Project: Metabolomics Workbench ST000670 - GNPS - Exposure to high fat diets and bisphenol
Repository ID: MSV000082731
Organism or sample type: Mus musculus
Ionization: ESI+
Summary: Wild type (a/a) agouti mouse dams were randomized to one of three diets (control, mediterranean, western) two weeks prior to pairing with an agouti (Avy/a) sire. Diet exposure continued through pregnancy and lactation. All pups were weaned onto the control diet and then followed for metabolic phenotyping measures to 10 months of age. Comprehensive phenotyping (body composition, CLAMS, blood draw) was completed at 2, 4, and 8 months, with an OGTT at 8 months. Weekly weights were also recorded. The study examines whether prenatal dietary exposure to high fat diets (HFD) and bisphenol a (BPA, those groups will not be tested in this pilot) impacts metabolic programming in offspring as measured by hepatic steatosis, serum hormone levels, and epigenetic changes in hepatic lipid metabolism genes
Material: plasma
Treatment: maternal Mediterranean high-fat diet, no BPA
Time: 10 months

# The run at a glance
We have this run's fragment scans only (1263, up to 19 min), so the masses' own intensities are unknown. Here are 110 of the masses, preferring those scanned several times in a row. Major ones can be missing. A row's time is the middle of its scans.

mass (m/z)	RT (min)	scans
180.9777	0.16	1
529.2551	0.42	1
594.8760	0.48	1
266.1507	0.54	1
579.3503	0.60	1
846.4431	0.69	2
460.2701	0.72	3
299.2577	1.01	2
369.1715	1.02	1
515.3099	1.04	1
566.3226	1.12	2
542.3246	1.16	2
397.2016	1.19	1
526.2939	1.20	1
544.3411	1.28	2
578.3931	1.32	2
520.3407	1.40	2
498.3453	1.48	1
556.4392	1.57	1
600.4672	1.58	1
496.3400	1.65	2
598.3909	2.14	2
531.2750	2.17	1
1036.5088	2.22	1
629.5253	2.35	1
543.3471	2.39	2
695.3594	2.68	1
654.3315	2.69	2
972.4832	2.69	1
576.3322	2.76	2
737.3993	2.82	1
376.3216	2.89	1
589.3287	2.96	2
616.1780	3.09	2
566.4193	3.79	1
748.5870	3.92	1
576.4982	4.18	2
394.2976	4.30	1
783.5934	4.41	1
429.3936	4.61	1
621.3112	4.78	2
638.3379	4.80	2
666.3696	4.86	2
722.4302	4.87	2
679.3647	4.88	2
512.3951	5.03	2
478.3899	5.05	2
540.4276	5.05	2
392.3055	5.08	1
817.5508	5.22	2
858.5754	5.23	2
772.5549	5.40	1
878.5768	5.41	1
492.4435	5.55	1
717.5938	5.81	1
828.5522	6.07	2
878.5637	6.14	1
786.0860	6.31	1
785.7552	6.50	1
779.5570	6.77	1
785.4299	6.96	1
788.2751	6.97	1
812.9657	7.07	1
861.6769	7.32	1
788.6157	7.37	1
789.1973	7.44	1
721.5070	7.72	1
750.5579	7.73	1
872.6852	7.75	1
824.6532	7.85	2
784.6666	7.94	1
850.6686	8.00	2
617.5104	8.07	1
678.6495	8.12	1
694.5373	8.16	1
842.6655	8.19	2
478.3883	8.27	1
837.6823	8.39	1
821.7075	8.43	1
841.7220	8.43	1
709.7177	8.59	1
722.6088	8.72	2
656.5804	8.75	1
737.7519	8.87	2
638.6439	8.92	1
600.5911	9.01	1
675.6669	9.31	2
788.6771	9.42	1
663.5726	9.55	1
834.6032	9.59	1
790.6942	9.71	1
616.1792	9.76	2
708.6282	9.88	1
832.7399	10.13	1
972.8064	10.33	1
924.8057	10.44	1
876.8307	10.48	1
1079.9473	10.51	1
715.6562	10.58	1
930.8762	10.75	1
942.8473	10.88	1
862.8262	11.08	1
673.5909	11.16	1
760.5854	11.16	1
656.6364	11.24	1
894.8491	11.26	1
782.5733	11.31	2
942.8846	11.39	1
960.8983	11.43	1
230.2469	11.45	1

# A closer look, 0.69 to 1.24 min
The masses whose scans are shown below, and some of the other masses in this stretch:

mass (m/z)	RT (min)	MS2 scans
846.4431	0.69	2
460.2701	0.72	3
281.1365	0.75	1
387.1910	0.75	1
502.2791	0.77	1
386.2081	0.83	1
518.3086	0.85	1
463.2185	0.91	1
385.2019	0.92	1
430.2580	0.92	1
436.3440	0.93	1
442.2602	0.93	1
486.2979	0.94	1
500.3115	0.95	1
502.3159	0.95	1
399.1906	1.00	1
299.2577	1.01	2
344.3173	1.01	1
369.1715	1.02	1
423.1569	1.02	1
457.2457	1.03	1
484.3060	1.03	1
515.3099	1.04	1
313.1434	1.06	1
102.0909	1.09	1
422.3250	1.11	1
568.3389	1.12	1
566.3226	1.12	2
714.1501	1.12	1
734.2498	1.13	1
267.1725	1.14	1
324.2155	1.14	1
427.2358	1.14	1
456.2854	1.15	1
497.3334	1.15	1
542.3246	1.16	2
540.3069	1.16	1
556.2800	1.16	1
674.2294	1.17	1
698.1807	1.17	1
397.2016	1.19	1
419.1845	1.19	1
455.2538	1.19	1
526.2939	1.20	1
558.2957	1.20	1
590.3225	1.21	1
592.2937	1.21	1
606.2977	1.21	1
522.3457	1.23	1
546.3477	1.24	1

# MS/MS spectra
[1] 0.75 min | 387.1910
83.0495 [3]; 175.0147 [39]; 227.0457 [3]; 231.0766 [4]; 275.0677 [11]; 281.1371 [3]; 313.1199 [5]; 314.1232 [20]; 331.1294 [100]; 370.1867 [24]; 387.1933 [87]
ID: Mass differences fit C4H8 to 331.1294. Candidate ion formulas, none certain: C17H33NaO6P+, score 0.13.

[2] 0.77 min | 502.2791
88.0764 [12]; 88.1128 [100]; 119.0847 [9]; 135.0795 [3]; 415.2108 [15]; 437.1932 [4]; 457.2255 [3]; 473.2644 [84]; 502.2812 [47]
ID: Small ions: 88.1128 C5H14N+, 88.0764 C4H10NO+.

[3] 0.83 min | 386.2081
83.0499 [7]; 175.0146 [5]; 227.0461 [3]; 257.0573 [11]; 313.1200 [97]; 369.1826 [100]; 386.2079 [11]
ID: Best ion formula, uncertain: C19H33NO5P+.
Peak assignments: 83.0499: C5H7O+ | 175.0146: C6H8O4P+ | 257.0573: C11H14O5P+ | 313.1200: C15H22O5P+ (C4H11N lost) | 369.1826: C19H30O5P+ (NH3 lost) | 386.2079: C19H33NO5P+ precursor

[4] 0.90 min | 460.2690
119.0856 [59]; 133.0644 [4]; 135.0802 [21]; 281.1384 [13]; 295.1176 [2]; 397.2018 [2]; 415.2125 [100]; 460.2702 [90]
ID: Best ion formula, uncertain: C26H38NO6+.
Peak assignments: 119.0856: C9H11+ | 133.0644: C9H9O+ | 135.0802: C9H11O+ | 281.1384: C15H21O5+ | 415.2125: C24H31O6+ (C2H7N lost) | 460.2702: C26H38NO6+ precursor

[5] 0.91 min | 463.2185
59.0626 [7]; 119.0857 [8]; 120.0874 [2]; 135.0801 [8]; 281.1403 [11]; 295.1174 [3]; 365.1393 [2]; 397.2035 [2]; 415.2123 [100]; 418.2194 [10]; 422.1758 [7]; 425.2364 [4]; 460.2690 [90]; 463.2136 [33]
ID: Mass differences fit CH4S to 415.2123. Small ions: 119.0857 C9H11+.

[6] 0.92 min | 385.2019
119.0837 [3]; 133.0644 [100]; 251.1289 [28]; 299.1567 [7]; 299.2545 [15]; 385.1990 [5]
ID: Ion C23H29O5+, likely [M+H]+ of C23H28O5; structure open.
Peak assignments: 133.0644: C9H9O+ | 251.1289: C14H19O4+ | 385.1990: C23H29O5+ precursor

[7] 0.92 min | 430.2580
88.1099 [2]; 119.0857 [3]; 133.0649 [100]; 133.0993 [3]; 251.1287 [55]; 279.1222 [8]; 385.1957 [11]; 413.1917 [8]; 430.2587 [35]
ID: Candidate ion formulas, none certain: C23H37NNaO5+, score 0.08.

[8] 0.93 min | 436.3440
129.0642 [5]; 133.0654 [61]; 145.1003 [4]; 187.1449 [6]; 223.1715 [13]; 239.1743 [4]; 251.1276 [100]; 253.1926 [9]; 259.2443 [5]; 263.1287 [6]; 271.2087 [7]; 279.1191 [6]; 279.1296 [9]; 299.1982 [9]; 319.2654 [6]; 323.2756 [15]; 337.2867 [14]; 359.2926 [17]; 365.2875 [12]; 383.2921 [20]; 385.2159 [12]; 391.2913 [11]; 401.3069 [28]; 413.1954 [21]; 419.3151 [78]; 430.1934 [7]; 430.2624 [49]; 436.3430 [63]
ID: Best ion formula, uncertain: C26H46NO4+.
Peak assignments: 133.0654: C9H9O+ | 145.1003: C11H13+ | 251.1276: C14H19O4+ | 259.2443: C19H31+ | 319.2654: C21H35O2+ | 323.2756: C24H35+ | 337.2867: C25H37+ | 359.2926: C24H39O2+ (C2H7NO2 lost) | 383.2921: C26H39O2+ (2 H2O + NH3 lost) | 401.3069: C26H41O3+ (H2O + NH3 lost) | 419.3151: C26H43O4+ (NH3 lost) | 436.3430: C26H46NO4+ precursor

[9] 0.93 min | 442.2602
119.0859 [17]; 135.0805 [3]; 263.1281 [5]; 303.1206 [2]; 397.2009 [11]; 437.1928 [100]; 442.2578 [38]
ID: Mass differences fit C2H7N to 397.2009. Small ions: 119.0859 C9H11+.

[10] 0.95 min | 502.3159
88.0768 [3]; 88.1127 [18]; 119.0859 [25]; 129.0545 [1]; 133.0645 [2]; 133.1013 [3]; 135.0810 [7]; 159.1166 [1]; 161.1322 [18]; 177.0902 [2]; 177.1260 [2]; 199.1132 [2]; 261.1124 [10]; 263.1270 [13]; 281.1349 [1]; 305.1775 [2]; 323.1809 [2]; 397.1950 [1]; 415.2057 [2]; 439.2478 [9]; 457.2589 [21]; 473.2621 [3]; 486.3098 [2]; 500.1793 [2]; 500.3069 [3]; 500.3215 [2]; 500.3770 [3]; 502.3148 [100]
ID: Mass differences fit C2H7N to 457.2589. Small ions: 159.1166 C12H15+, 133.1013 C10H13+, 119.0859 C9H11+, 88.1127 C5H14N+, 88.0768 C4H10NO+. Candidate ion formulas, none certain: C29H44NO6+, score 0.42.

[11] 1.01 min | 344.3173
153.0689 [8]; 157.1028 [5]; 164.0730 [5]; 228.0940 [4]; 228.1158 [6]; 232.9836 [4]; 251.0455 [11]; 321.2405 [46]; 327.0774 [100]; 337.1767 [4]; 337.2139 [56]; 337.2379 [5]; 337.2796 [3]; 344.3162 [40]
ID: Best ion formula, uncertain: C20H42NO3+. A better scan would help confirm this. Some main peaks are unassigned, so the spectrum may be mixed.

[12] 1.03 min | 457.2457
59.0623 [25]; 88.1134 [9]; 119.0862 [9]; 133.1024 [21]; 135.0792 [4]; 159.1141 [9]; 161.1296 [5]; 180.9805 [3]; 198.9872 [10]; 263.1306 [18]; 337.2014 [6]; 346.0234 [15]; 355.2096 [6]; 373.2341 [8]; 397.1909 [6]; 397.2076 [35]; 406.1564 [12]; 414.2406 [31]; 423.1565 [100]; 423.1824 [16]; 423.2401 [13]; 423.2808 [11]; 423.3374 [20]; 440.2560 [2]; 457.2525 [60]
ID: Mass differences fit HNCO to 414.2406. Small ions: 133.1024 C10H13+, 119.0862 C9H11+, 88.1134 C5H14N+.

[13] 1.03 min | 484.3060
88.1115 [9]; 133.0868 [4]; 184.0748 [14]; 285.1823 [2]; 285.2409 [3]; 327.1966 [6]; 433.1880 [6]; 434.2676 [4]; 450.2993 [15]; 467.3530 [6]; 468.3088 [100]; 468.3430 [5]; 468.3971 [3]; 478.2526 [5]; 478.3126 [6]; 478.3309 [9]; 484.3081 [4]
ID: Small ions: 88.1115 C5H14N+. Candidate ion formulas, none certain: C29H42NO5+, score 0.38.

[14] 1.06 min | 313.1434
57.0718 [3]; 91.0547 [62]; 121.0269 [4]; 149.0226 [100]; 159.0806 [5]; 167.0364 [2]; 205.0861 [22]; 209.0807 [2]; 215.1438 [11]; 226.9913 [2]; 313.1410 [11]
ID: Likely Benzyl butyl phthalate, CCCCOC(=O)c1ccccc1C(=O)OCc1ccccc1 or a close isomer (C19H20O4, [M+H]+).
Ranked candidates for C19H20O4 [M+H]+: 44% Benzyl butyl phthalate, CCCCOC(=O)c1ccccc1C(=O)OCc1ccccc1 | 56% not listed
Peak assignments: 91.0547: C7H7+ | 149.0226: C8H5O3+ | 159.0806: C11H11O+ | 205.0861: C12H13O3+ | 215.1438: C15H19O+ (C4H2O3 lost) | 313.1410: C19H21O4+ precursor

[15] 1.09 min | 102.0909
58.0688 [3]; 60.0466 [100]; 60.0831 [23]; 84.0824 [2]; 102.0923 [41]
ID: Best ion formula, uncertain: C5H12NO+. Some main peaks are unassigned, so the spectrum may be mixed.

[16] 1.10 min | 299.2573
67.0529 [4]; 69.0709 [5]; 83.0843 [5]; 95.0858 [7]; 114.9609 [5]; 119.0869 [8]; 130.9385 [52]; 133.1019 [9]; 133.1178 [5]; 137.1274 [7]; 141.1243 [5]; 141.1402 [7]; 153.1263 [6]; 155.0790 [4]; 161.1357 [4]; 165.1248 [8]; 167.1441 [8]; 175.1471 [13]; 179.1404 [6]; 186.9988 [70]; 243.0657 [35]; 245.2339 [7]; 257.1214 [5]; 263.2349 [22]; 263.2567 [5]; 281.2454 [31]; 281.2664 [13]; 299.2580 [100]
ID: Composition C18H35O3+; not identified further. A better scan would help confirm this.

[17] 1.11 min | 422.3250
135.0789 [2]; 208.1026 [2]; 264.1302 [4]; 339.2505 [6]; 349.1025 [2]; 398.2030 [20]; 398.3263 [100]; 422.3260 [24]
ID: Candidate ion formulas, none certain: C25H44NO4+, score 0.21.

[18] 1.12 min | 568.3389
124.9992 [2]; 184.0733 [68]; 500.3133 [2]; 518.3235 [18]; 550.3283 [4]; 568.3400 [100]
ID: Composition C30H51NO7P+; not identified further.
Peak assignments: 184.0733: C5H15NO4P+ | 518.3235: C26H49NO7P+ (C4H2 lost) | 550.3283: C30H49NO6P+ (H2O lost) | 568.3400: C30H51NO7P+ precursor

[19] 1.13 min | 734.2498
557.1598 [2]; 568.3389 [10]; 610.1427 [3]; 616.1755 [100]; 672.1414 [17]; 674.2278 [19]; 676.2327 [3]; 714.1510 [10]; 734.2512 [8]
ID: Mass differences fit C2H4O2 to 674.2278.

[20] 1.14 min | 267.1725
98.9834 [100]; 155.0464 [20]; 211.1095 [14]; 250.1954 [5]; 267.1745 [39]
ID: C12H27O4P, seen as [M+H]+; assigned to Tributyl phosphate, CCCCOP(=O)(OCCCC)OCCCC. Class: Organic phosphoric acids and derivatives.
Ranked candidates for C12H27O4P [M+H]+: 92% Tributyl phosphate, CCCCOP(=O)(OCCCC)OCCCC | 8% not listed
Peak assignments: 98.9834: H4O4P+ | 155.0464: C4H12O4P+ | 211.1095: C8H20O4P+ (piece *OP(=O)(OCCCC)OCCCC) | 267.1745: C12H28O4P+ precursor

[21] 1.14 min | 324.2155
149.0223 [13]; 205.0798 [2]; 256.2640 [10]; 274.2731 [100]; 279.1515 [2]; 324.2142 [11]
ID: Best ion formula, uncertain: C18H30NO4+. Some main peaks are unassigned, so the spectrum may be mixed.

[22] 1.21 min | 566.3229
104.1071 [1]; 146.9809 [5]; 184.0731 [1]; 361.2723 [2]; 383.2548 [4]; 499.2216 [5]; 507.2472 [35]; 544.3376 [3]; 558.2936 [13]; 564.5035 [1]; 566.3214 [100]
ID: Ion C28H50NNaO7P+, likely [M+Na]+ of C28H50NO7P; structure open.
Peak assignments: 104.1071: C5H14NO+ | 146.9809: C2H5NaO4P+ | 507.2472: C25H41NaO7P+ (C3H9N lost) | 566.3214: C28H50NNaO7P+ precursor

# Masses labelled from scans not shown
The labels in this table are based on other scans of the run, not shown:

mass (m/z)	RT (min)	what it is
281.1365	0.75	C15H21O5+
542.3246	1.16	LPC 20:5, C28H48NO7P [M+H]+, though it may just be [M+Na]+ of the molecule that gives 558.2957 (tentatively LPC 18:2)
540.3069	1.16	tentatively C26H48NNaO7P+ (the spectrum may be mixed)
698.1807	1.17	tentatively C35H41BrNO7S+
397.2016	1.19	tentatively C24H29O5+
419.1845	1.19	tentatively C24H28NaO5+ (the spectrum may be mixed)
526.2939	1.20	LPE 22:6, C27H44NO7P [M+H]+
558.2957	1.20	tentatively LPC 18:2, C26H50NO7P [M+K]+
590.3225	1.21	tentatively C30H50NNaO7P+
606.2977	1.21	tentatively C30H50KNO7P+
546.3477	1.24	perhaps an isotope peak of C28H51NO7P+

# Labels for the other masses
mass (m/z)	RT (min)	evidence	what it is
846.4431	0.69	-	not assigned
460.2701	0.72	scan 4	tentatively C26H38NO6+
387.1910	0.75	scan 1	not assigned
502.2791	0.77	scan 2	not assigned
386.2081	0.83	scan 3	tentatively C19H33NO5P+
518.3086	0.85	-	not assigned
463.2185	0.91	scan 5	not assigned
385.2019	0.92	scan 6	probably C23H28O5 [M+H]+
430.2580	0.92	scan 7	not assigned
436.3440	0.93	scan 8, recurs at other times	tentatively C26H46NO4+ (perhaps background, or a peak's tail)
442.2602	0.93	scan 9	not assigned
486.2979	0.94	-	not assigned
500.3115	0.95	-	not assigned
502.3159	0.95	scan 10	not assigned
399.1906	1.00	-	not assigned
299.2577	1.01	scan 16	probably C18H35O3+
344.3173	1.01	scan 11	tentatively C20H42NO3+ (the spectrum may be mixed)
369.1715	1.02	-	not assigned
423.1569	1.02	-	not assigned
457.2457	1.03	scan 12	not assigned
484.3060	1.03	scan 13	not assigned
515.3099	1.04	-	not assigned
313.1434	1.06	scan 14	likely Benzyl butyl phthalate or an isomer, C19H20O4 [M+H]+, usually a lab contaminant
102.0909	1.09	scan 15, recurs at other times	tentatively C5H12NO+ (the spectrum may be mixed) (perhaps background, or a peak's tail)
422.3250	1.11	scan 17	not assigned
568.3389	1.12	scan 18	C30H51NO7P+
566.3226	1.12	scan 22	probably C28H50NO7P [M+Na]+
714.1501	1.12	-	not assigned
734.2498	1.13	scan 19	not assigned
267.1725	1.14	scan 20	Tributyl phosphate, C12H27O4P [M+H]+, usually a lab contaminant
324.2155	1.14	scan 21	tentatively C18H30NO4+ (the spectrum may be mixed)
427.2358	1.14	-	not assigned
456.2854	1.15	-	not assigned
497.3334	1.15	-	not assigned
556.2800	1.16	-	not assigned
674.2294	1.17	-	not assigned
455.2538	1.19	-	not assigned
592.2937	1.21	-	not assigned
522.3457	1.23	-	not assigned